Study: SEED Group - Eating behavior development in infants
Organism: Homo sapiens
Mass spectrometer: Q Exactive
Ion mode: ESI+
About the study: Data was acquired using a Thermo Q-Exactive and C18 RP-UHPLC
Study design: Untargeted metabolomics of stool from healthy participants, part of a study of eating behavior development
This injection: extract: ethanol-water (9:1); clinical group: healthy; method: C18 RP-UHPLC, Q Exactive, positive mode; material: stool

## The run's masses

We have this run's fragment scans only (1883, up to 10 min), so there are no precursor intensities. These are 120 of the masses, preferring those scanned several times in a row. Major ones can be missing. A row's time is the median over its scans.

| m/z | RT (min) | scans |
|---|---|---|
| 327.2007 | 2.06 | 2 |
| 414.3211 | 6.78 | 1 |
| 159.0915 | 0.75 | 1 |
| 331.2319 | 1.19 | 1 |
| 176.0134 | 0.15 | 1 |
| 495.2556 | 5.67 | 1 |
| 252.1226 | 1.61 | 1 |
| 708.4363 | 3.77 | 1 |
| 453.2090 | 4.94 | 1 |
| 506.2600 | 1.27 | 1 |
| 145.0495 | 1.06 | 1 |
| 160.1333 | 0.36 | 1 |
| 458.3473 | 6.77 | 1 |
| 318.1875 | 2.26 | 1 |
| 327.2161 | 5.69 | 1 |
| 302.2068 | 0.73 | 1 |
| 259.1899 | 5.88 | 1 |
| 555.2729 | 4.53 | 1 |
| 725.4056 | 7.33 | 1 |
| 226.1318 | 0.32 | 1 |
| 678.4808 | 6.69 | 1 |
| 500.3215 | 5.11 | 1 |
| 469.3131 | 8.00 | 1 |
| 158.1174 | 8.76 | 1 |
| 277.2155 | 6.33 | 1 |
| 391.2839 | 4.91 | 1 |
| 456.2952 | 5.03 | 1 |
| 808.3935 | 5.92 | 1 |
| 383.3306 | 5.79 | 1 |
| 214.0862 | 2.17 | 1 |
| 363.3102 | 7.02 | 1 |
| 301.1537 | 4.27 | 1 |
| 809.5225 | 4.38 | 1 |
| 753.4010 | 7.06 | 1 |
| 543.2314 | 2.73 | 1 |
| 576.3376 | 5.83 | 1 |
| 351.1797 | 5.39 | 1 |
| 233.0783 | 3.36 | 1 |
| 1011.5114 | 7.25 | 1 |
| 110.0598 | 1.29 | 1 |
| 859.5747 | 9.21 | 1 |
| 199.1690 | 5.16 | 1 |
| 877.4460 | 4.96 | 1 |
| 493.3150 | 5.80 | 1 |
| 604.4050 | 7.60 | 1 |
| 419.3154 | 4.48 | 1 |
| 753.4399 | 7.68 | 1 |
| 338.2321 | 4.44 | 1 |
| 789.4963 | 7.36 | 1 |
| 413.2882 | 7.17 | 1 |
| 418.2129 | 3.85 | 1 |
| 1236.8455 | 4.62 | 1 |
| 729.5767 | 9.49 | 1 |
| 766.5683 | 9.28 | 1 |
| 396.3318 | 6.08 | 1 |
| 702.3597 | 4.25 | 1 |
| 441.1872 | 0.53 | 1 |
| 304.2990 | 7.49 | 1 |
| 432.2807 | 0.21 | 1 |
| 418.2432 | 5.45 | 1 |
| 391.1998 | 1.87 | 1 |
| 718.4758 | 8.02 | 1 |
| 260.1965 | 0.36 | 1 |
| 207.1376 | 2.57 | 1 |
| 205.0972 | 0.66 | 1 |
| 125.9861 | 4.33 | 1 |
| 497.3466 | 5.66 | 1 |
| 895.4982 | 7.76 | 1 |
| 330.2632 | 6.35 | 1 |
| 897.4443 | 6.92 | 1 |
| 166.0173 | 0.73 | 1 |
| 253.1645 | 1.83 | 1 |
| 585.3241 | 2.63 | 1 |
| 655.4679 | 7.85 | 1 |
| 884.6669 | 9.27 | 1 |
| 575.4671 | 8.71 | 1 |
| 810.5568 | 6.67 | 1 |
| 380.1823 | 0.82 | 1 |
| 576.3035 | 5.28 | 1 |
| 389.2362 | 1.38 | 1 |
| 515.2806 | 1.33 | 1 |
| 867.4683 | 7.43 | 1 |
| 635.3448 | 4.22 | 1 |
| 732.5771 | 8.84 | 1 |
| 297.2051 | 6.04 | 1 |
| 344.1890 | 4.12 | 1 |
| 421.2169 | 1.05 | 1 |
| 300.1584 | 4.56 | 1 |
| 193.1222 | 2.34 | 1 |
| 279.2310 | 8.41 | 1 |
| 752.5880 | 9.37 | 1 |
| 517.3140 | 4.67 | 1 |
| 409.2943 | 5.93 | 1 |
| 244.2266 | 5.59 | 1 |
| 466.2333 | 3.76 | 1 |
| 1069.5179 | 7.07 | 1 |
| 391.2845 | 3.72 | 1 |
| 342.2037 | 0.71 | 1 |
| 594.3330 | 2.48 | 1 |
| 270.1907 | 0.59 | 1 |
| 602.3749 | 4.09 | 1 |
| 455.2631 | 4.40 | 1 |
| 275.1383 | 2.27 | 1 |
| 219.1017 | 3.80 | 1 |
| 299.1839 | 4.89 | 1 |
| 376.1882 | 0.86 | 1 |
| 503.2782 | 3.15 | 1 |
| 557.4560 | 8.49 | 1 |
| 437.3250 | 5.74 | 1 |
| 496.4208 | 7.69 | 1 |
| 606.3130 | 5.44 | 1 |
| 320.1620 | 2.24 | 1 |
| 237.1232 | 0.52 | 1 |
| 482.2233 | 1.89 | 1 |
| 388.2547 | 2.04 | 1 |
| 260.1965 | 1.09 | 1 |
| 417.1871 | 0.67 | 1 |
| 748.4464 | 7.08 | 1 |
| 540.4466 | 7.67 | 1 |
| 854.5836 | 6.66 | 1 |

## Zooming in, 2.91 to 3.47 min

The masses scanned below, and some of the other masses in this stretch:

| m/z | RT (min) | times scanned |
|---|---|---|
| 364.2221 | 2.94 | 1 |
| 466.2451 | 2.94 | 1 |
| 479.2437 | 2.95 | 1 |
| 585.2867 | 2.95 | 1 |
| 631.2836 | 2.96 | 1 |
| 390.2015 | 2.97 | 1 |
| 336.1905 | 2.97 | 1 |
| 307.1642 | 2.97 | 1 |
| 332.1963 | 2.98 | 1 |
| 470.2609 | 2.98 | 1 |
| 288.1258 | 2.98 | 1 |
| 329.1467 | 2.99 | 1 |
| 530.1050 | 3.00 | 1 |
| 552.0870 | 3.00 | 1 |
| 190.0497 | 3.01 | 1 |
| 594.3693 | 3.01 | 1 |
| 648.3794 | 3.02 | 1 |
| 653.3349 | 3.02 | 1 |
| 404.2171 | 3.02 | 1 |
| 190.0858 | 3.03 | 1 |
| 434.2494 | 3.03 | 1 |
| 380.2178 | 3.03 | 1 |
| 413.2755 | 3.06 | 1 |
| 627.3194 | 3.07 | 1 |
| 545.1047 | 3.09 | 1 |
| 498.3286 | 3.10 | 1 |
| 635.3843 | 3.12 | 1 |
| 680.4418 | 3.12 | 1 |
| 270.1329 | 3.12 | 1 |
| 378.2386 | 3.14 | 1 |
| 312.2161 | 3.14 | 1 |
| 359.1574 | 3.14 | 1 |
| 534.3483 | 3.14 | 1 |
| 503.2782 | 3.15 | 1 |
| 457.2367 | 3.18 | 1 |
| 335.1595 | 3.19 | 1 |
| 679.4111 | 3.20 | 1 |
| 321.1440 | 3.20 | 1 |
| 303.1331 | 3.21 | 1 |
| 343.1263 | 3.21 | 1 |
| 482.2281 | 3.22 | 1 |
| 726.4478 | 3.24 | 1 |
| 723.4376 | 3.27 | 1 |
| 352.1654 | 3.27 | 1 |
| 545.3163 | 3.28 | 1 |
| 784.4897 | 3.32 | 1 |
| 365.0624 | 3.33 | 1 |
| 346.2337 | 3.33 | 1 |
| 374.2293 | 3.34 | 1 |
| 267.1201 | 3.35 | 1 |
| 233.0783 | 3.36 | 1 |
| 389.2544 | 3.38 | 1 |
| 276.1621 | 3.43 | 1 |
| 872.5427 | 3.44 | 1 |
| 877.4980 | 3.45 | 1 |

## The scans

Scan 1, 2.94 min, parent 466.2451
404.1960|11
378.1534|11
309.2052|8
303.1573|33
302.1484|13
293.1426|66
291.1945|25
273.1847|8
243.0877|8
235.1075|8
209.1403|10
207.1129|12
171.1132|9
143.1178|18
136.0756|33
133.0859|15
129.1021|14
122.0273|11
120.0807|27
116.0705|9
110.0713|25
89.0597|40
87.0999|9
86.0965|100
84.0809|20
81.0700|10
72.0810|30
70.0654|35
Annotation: Fragments with one fitting formula: 120.0807 C8H10N+, 116.0705 C5H10NO2+, 89.0597 C4H9O2+, 86.0965 C5H12N+, 84.0809 C5H10N+, 81.0700 C6H9+, 72.0810 C4H10N+, 70.0654 C4H8N+. Commonly read as 120.0807 (phenylalanine immonium), 89.0597 (polyethylene glycol unit), 86.0965 (leucine or isoleucine immonium), though other structures fit.

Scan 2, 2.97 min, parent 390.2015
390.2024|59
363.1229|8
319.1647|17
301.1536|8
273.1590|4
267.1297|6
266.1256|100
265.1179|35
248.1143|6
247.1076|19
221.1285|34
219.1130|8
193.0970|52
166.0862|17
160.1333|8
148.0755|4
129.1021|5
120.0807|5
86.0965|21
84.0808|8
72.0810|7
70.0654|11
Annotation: Ion formula C20H28N3O5+; adduct and structure open. This ion alone may not settle the call. Estimated probability 0.94.
Peak formulas, by exact mass: 70.0654 C4H8N+; 72.0810 C4H10N+; 84.0808 C5H10N+; 86.0965 C5H12N+; 120.0807 C8H10N+; 129.1021 C6H13N2O+; 148.0755 C9H10NO+; 160.1333 C8H18NO2+; 166.0862 C9H12NO2+; 193.0970 C10H13N2O2+; 219.1130 C12H15N2O2+; 221.1285 C12H17N2O2+; 247.1076 C13H15N2O3+; 265.1179 C13H17N2O4+; 266.1256 C13H18N2O4+•; 273.1590 C16H21N2O2+; 301.1536 C17H21N2O3+ (C3H7NO2 lost); 319.1647 C17H23N2O4+ (C3H5NO lost); 390.2024 precursor

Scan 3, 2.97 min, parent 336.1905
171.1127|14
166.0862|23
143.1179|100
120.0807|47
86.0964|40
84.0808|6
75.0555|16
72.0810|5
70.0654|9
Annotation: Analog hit: H-Leu-Phe-OH | CC(C)CC(N)C(=O)NC(Cc1ccccc1)C(=O)O | [M+H]+ | delta +57.0215 | +C2H3NO. 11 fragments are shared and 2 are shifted. Ion C17H26N3O4+, neutral C17H25N3O4. The formula is firmer than the structure.
Peak formulas, by exact mass: 70.0654 C4H8N+; 72.0810 C4H10N+; 84.0808 C5H10N+; 86.0964 C5H12N+; 120.0807 C8H10N+; 143.1179 C7H15N2O+; 166.0862 C9H12NO2+

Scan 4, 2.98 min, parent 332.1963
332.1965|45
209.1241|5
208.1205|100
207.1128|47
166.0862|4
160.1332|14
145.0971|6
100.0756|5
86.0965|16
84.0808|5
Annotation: Tentative composition C18H26N3O3+. This ion alone may not settle the call. Estimated probability 0.67.
Peak formulas, by exact mass: 84.0808 C5H10N+; 86.0965 C5H12N+; 100.0756 C5H10NO+; 145.0971 C6H13N2O2+; 160.1332 C8H18NO2+; 166.0862 C9H12NO2+; 207.1128 C11H15N2O2+; 208.1205 C11H16N2O2+•; 332.1965 precursor

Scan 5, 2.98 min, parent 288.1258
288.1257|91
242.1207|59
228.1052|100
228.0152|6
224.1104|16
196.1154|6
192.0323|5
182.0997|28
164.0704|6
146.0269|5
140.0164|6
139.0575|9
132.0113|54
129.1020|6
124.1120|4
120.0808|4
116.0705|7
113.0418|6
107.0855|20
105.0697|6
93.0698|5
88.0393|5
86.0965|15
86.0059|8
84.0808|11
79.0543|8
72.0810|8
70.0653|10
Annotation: C13H22NO4S+; most likely C13H21NO4S as [M+H]+. No structure assigned. Estimated probability 0.88. Likely class: Carboxylic acids and derivatives.
Peak formulas, by exact mass: 70.0653 C4H8N+; 72.0810 C4H10N+; 79.0543 C6H7+; 84.0808 C5H10N+; 86.0059 C3H4NS+; 86.0965 C5H12N+; 88.0393 C3H6NO2+; 93.0698 C7H9+; 105.0697 C8H9+; 107.0855 C8H11+; 113.0418 C6H9S+; 116.0705 C5H10NO2+; 120.0808 C8H10N+; 124.1120 C8H14N+; 132.0113 C4H6NO2S+; 139.0575 C8H11S+; 140.0164 C6H6NOS+; 146.0269 C5H8NO2S+; 164.0704 C9H10NO2+; 182.0997 C10H16NS+; 192.0323 C6H10NO4S+ (C7H12 lost); 196.1154 C11H18NS+ (C2H4O4 lost); 224.1104 C12H18NOS+ (CH2O2 + H2O lost); 228.1052 C11H18NO2S+ (C2H4O2 lost); 242.1207 C12H20NO2S+ (CH2O2 lost); 288.1257 precursor

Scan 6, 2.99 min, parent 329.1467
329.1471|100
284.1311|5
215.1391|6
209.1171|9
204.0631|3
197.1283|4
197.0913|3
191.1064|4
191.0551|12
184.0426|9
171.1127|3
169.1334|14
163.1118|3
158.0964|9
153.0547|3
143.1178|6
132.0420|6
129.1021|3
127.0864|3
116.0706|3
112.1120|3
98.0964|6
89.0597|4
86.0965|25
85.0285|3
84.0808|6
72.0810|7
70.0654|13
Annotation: Ion formula C16H22N2NaO4+; adduct and structure open. This ion alone may not settle the call. Estimated probability 0.97.
Peak formulas, by exact mass: 70.0654 C4H8N+; 72.0810 C4H10N+; 84.0808 C5H10N+; 85.0285 C4H5O2+; 86.0965 C5H12N+; 98.0964 C6H12N+; 112.1120 C7H14N+; 116.0706 C5H10NO2+; 127.0864 C6H11N2O+; 129.1021 C6H13N2O+; 132.0420 C6H7NNaO+; 143.1178 C7H15N2O+; 153.0547 C8H9O3+; 158.0964 C11H12N+; 163.1118 C11H15O+; 169.1334 C9H17N2O+; 171.1127 C8H15N2O2+; 191.0551 C8H10NNaO3+•; 191.1064 C12H15O2+; 197.0913 C9H13N2O3+; 197.1283 C10H17N2O2+; 204.0631 C9H11NNaO3+; 209.1171 C12H17O3+; 215.1391 C10H19N2O3+; 329.1471 precursor

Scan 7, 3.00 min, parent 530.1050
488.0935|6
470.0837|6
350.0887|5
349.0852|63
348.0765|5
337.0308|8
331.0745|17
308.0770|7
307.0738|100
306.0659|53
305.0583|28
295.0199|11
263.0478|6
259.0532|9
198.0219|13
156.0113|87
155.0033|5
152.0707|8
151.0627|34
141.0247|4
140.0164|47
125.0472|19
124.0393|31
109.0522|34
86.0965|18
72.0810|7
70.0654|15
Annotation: Fragments with one fitting formula: 152.0707 C8H10NO2+, 86.0965 C5H12N+, 72.0810 C4H10N+, 70.0654 C4H8N+. Commonly read as 86.0965 (leucine or isoleucine immonium), though other structures fit. Candidate ion formulas, none certain: C24H24N3O7S2+, score 0.09.

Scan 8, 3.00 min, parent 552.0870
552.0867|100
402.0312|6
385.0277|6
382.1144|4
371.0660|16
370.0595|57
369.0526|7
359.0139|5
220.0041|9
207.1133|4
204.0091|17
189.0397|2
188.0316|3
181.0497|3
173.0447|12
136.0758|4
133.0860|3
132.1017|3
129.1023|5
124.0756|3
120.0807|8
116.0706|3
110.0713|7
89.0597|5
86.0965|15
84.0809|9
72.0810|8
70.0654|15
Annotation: Fragments with one fitting formula: 136.0758 C8H10NO+, 120.0807 C8H10N+, 116.0706 C5H10NO2+, 89.0597 C4H9O2+, 86.0965 C5H12N+, 84.0809 C5H10N+, 72.0810 C4H10N+, 70.0654 C4H8N+. Commonly read as 86.0965 (leucine or isoleucine immonium), 84.0809 (lysine or pipecolate immonium), 70.0654 (proline immonium), though other structures fit.

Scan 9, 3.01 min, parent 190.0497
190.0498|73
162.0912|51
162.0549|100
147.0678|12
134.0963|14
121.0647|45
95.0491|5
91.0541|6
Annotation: [M+H]+ of C10H7NO3; best candidate, uncertain: Kynurenic acid, O=C(O)c1cc(=O)c2ccccc2[nH]1.

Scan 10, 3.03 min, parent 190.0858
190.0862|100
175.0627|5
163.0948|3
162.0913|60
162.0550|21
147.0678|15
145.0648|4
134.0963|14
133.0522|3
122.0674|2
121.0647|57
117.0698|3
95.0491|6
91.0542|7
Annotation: Ion formula C11H12NO2+; adduct and structure open. Estimated probability 1.00.
Peak formulas, by exact mass: 91.0542 C7H7+ (C4H5NO2 lost); 95.0491 C6H7O+ (C5H5NO lost); 117.0698 C9H9+ (C2H3NO2 lost); 121.0647 C8H9O+ (C3H3NO lost); 134.0963 C9H12N+ (C2O2 lost); 145.0648 C10H9O+ (CH3NO lost); 147.0678 C9H9NO+•; 162.0550 C9H8NO2+ (C2H4 lost); 162.0913 C10H12NO+ (CO lost); 190.0862 precursor

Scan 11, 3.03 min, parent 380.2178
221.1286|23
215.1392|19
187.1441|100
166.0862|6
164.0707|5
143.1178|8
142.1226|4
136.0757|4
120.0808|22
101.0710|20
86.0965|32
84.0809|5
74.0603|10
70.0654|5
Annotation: C19H30N3O5+; most likely C19H29N3O5 as [M+H]+. No structure assigned. Estimated probability 0.96. Likely class: Polypeptides.
Candidates for C19H29N3O5 [M+H]+, with the chance of each: Thr-Ile-Phe, CCC(C)C(NC(=O)C(N)C(C)O)C(=O)NC(Cc1ccccc1)C(=O)O (0.44); Thr-Leu-Phe, CC(C)CC(NC(=O)C(N)C(C)O)C(=O)NC(Cc1ccccc1)C(=O)O (0.07); other (0.49)
Peak formulas, by exact mass: 70.0654 C4H8N+; 74.0603 C3H8NO+; 84.0809 C5H10N+; 86.0965 C5H12N+; 101.0710 C4H9N2O+; 120.0808 C8H10N+; 136.0757 C8H10NO+; 142.1226 C8H16NO+; 143.1178 C7H15N2O+; 164.0707 C9H10NO2+; 166.0862 C9H12NO2+; 187.1441 C9H19N2O2+; 215.1392 C10H19N2O3+; 221.1286 C12H17N2O2+

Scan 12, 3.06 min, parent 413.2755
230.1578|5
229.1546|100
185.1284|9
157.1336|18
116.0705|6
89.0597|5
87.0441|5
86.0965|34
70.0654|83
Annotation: C20H37N4O5+; most likely C20H36N4O5 as [M+H]+. No structure assigned. Estimated probability 0.99. Likely class: Polypeptides.
Peak formulas, by exact mass: 70.0654 C4H8N+; 86.0965 C5H12N+; 87.0441 C4H7O2+; 116.0705 C5H10NO2+; 157.1336 C8H17N2O+; 185.1284 C9H17N2O2+; 229.1546 C11H21N2O3+

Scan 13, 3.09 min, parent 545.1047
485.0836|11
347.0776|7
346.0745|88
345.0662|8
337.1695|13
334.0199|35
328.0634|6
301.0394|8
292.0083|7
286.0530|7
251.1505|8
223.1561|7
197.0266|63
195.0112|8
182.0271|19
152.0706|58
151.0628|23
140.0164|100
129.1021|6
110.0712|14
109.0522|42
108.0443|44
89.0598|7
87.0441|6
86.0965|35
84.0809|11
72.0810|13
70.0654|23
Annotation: Precursor loses C2H4O2 to 485.0836. Fragments with one fitting formula: 89.0598 C4H9O2+, 87.0441 C4H7O2+, 86.0965 C5H12N+, 84.0809 C5H10N+, 72.0810 C4H10N+, 70.0654 C4H8N+. Commonly read as 86.0965 (leucine or isoleucine immonium), 70.0654 (proline immonium), though other structures fit.

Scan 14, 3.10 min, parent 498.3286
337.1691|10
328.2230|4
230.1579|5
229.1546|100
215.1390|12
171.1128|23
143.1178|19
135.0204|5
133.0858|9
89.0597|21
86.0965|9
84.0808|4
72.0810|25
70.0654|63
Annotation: Tentatively CCC(C)C(N)C(=O)NC(C(=O)N1CCCC1C(=O)NC(C(=O)NC(C)C(=O)O)C(C)C)C(C)C or a related isomer (C24H43N5O6, [M+H]+). Estimated probability 0.51.
Peak formulas, by exact mass: 70.0654 C4H8N+; 72.0810 C4H10N+; 84.0808 C5H10N+; 86.0965 C5H12N+; 143.1178 C7H15N2O+; 171.1128 C8H15N2O2+; 215.1390 C10H19N2O3+; 229.1546 C11H21N2O3+; 328.2230 C16H30N3O4+

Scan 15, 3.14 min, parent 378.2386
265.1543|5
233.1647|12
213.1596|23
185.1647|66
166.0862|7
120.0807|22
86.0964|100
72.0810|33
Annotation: C20H32N3O4+; most likely C20H31N3O4 as [M+H]+. No structure assigned. Estimated probability 0.99. Likely class: Polypeptides.
Candidates for C20H31N3O4 [M+H]+, with the chance of each: Ile-Val-Phe, CCC(C)C(N)C(=O)NC(C(=O)NC(Cc1ccccc1)C(=O)O)C(C)C (0.44); Leu-Val-Phe, CC(C)CC(N)C(=O)NC(C(=O)NC(Cc1ccccc1)C(=O)O)C(C)C (0.04); Val-Ile-Phe, CCC(C)C(NC(=O)C(N)C(C)C)C(=O)NC(Cc1ccccc1)C(=O)O (0.03); other (0.49)
Peak formulas, by exact mass: 72.0810 C4H10N+; 86.0964 C5H12N+; 120.0807 C8H10N+; 166.0862 C9H12NO2+; 185.1647 C10H21N2O+; 213.1596 C11H21N2O2+; 233.1647 C14H21N2O+; 265.1543 C14H21N2O3+

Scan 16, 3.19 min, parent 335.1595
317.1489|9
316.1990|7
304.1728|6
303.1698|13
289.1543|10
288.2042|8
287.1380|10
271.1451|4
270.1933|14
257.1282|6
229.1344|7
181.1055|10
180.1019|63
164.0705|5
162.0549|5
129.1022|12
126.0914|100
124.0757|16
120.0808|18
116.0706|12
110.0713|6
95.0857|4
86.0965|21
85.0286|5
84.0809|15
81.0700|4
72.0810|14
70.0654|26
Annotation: Tentative composition C17H23N2O5+. Estimated probability 0.82.
Peak formulas, by exact mass: 70.0654 C4H8N+; 72.0810 C4H10N+; 81.0700 C6H9+; 84.0809 C5H10N+; 85.0286 C4H5O2+; 86.0965 C5H12N+; 95.0857 C7H11+; 116.0706 C5H10NO2+; 120.0808 C8H10N+; 124.0757 C7H10NO+; 126.0914 C7H12NO+; 129.1022 C6H13N2O+; 162.0549 C9H8NO2+; 164.0705 C9H10NO2+; 180.1019 C10H14NO2+; 229.1344 C14H17N2O+; 257.1282 C15H17N2O2+ (C2H6O3 lost); 271.1451 C16H19N2O2+ (CH2O2 + H2O lost); 287.1380 C16H19N2O3+ (CH4O2 lost); 289.1543 C16H21N2O3+ (CH2O2 lost); 317.1489 C17H21N2O4+ (H2O lost)

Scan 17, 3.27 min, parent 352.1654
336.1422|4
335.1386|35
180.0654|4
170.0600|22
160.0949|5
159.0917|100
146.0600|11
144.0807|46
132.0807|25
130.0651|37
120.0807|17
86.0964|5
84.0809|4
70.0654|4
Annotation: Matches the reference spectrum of Trp-Phe. Formula C20H21N3O3, ion [M+H]+, structure NC(Cc1c[nH]c2ccccc12)C(=O)NC(Cc1ccccc1)C(=O)O. Compound class: Organic acids and derivatives > Carboxylic acids and derivatives.
Peak formulas, by exact mass: 120.0807 C8H10N+ phenylalanine immonium; 130.0651 C9H8N+ indolylmethyl (quinolinium); 132.0807 C9H10N+; 144.0807 C10H10N+; 146.0600 C9H8NO+; 159.0917 C10H11N2+ tryptophan immonium; 170.0600 C11H8NO+; 335.1386 C20H19N2O3+ (NH3 lost)

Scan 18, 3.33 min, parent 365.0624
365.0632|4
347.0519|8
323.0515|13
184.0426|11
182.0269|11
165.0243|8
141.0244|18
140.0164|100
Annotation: C16H17N2O4S2+; most likely C16H16N2O4S2 as [M+H]+. No structure assigned. Estimated probability 0.96. Likely class: Benzene and substituted derivatives.
Peak formulas, by exact mass: 140.0164 C6H6NOS+; 141.0244 C6H7NOS+•; 182.0269 C8H8NO2S+; 184.0426 C8H10NO2S+; 323.0515 C14H15N2O3S2+ (C2H2O lost); 347.0519 C16H15N2O3S2+ (H2O lost); 365.0632 precursor

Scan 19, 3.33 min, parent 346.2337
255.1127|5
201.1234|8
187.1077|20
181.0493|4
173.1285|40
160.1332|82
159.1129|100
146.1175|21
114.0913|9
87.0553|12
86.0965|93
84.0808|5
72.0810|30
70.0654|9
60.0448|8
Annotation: C16H32N3O5+; most likely C16H31N3O5 as [M+H]+. No structure assigned. Estimated probability 0.97. Likely class: Polypeptides.
Candidates for C16H31N3O5 [M+H]+, with the chance of each: CCOC(=O)C(CC(C)C)NC(=O)C(NC(=O)C(N)CO)C(C)C (in silico) (0.07); CCOC(=O)C(NC(=O)C(NC(=O)C(N)CO)C(C)C)C(C)CC (in silico) (0.06); other (0.87)
Peak formulas, by exact mass: 60.0448 C2H6NO+; 70.0654 C4H8N+; 72.0810 C4H10N+; 84.0808 C5H10N+; 86.0965 C5H12N+; 87.0553 C3H7N2O+; 114.0913 C6H12NO+; 146.1175 C7H16NO2+; 159.1129 C7H15N2O2+; 160.1332 C8H18NO2+; 173.1285 C8H17N2O2+; 181.0493 C9H9O4+; 187.1077 C8H15N2O3+; 201.1234 C9H17N2O3+

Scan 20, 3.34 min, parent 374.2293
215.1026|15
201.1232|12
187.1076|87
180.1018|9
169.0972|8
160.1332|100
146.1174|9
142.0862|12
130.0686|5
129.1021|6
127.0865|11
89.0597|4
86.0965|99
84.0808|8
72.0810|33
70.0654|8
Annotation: C17H32N3O6+; most likely C17H31N3O6 as [M+H]+. No structure assigned. Estimated probability 0.98. Likely class: Polypeptides.
Peak formulas, by exact mass: 70.0654 C4H8N+; 72.0810 C4H10N+; 84.0808 C5H10N+; 86.0965 C5H12N+; 89.0597 C4H9O2+; 127.0865 C6H11N2O+; 129.1021 C6H13N2O+; 142.0862 C7H12NO2+; 146.1174 C7H16NO2+; 160.1332 C8H18NO2+; 169.0972 C8H13N2O2+; 180.1018 C10H14NO2+; 187.1076 C8H15N2O3+; 201.1232 C9H17N2O3+; 215.1026 C9H15N2O4+

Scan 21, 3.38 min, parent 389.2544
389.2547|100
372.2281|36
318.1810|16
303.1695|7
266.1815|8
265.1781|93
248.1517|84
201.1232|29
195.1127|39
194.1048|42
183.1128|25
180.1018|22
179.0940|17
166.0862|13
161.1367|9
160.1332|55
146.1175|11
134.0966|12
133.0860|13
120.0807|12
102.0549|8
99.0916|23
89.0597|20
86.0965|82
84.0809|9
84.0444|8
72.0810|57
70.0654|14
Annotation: Precursor loses NH3 to 372.2281. Fragments with one fitting formula: 134.0966 C9H12N+, 120.0807 C8H10N+, 102.0549 C4H8NO2+, 99.0916 C5H11N2+, 89.0597 C4H9O2+, 86.0965 C5H12N+, 84.0809 C5H10N+, 84.0444 C4H6NO+, 72.0810 C4H10N+, 70.0654 C4H8N+. Commonly read as 89.0597 (polyethylene glycol unit), 86.0965 (leucine or isoleucine immonium), 70.0654 (proline immonium), though other structures fit.

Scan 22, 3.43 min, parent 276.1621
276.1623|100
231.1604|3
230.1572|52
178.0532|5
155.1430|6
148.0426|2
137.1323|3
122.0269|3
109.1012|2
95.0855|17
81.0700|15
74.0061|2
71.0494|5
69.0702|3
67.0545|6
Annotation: Ion C13H26NO3S+; neutral C13H25NO3S, RDBE 2; structure open.
Peak formulas, by exact mass: 67.0545 C5H7+; 69.0702 C5H9+; 71.0494 C4H7O+; 74.0061 C2H4NS+; 81.0700 C6H9+; 95.0855 C7H11+; 109.1012 C8H13+; 122.0269 C3H8NO2S+; 137.1323 C10H17+; 148.0426 C5H10NO2S+; 155.1430 C10H19O+; 178.0532 C6H12NO3S+ (C7H14 lost); 230.1572 C12H24NOS+ (CH2O2 lost); 276.1623 precursor

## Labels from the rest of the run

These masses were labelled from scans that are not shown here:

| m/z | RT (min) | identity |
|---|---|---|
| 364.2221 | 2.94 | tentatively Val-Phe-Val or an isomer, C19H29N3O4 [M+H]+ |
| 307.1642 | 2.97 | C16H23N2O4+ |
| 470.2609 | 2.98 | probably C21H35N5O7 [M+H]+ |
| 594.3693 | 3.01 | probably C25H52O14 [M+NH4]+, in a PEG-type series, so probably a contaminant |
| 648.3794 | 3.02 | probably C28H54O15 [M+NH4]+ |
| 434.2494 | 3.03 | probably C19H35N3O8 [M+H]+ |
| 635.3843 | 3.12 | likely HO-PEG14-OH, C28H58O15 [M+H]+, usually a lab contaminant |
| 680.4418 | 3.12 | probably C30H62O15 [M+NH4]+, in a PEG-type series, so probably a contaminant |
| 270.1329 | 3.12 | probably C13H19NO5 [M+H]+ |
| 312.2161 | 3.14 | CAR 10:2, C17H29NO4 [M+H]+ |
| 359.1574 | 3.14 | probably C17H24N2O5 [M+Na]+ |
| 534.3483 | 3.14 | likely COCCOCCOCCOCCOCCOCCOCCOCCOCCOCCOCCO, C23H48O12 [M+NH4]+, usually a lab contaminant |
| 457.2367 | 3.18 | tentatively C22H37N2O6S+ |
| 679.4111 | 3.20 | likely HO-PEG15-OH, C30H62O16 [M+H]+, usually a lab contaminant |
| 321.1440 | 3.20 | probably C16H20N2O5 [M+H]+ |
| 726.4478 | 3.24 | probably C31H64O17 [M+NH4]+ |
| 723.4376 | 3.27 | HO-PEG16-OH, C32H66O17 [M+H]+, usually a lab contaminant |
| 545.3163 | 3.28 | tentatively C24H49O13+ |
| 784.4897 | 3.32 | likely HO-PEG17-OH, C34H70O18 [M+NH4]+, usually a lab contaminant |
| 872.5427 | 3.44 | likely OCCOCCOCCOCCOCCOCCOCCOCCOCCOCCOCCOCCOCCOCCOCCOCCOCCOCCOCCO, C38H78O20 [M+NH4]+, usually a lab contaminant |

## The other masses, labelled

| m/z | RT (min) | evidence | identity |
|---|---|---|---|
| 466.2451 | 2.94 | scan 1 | unknown |
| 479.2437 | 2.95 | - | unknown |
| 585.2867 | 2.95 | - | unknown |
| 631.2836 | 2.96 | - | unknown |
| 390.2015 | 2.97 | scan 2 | probably C20H28N3O5+ |
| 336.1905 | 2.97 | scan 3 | probably C17H25N3O4 [M+H]+ |
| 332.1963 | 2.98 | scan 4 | tentatively C18H26N3O3+ |
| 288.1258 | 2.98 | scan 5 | probably C13H21NO4S [M+H]+ |
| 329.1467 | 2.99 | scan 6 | probably C16H22N2NaO4+ |
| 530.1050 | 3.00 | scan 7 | unknown |
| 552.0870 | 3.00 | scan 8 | unknown |
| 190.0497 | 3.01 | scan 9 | tentatively Kynurenic acid, C10H7NO3 [M+H]+ |
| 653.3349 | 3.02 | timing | probably [M+Na]+ of the molecule that gives 648.3794 (C28H54O15) |
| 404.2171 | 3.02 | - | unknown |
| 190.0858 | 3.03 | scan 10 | C11H12NO2+ |
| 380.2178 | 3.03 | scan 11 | probably C19H29N3O5 [M+H]+ |
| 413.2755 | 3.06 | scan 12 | probably C20H36N4O5 [M+H]+ |
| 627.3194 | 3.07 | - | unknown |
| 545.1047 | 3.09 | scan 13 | unknown |
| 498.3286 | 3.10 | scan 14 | tentatively CCC(C)C(N)C(=O)NC(C(=O)N1CCCC1C(=O)NC(C(=O)NC(C)C(=O)O)C(C)C)C(C)C or an isomer, C24H43N5O6 [M+H]+ |
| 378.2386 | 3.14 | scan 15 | probably C20H31N3O4 [M+H]+ |
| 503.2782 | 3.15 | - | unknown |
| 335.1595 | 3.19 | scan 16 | tentatively C17H23N2O5+ |
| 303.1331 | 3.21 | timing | probably [M+H-H2O]+ of the molecule that gives 321.1440 (C16H20N2O5) |
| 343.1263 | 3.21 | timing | probably [M+Na]+ of the molecule that gives 321.1440 (C16H20N2O5) |
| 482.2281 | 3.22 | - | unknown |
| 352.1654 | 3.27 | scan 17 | putatively Trp-Phe, C20H21N3O3 [M+H]+ |
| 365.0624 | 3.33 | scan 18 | probably C16H16N2O4S2 [M+H]+ |
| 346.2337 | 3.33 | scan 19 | probably C16H31N3O5 [M+H]+ |
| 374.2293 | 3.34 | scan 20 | probably C17H31N3O6 [M+H]+ |
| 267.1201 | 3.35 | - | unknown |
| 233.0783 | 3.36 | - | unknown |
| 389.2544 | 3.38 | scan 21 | unknown |
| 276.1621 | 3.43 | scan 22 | C13H26NO3S+ |
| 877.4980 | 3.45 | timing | probably [M+Na]+ of the molecule that gives 872.5427 (C38H78O20), usually a lab contaminant |

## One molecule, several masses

- At 3.02 min, 2 masses probably come from one molecule, C28H54O15: 648.3794 [M+NH4]+ and 653.3349 [M+Na]+.
- At 3.20 min, 3 masses probably come from one molecule, C16H20N2O5: 321.1440 [M+H]+, 343.1263 [M+Na]+ and 303.1331 [M+H-H2O]+.
- At 3.44 min, 2 masses probably come from one molecule, likely OCCOCCOCCOCCOCCOCCOCCOCCOCCOCCOCCOCCOCCOCCOCCOCCOCCOCCOCCO (C38H78O20), usually a lab contaminant: 872.5427 [M+NH4]+ and 877.4980 [M+Na]+.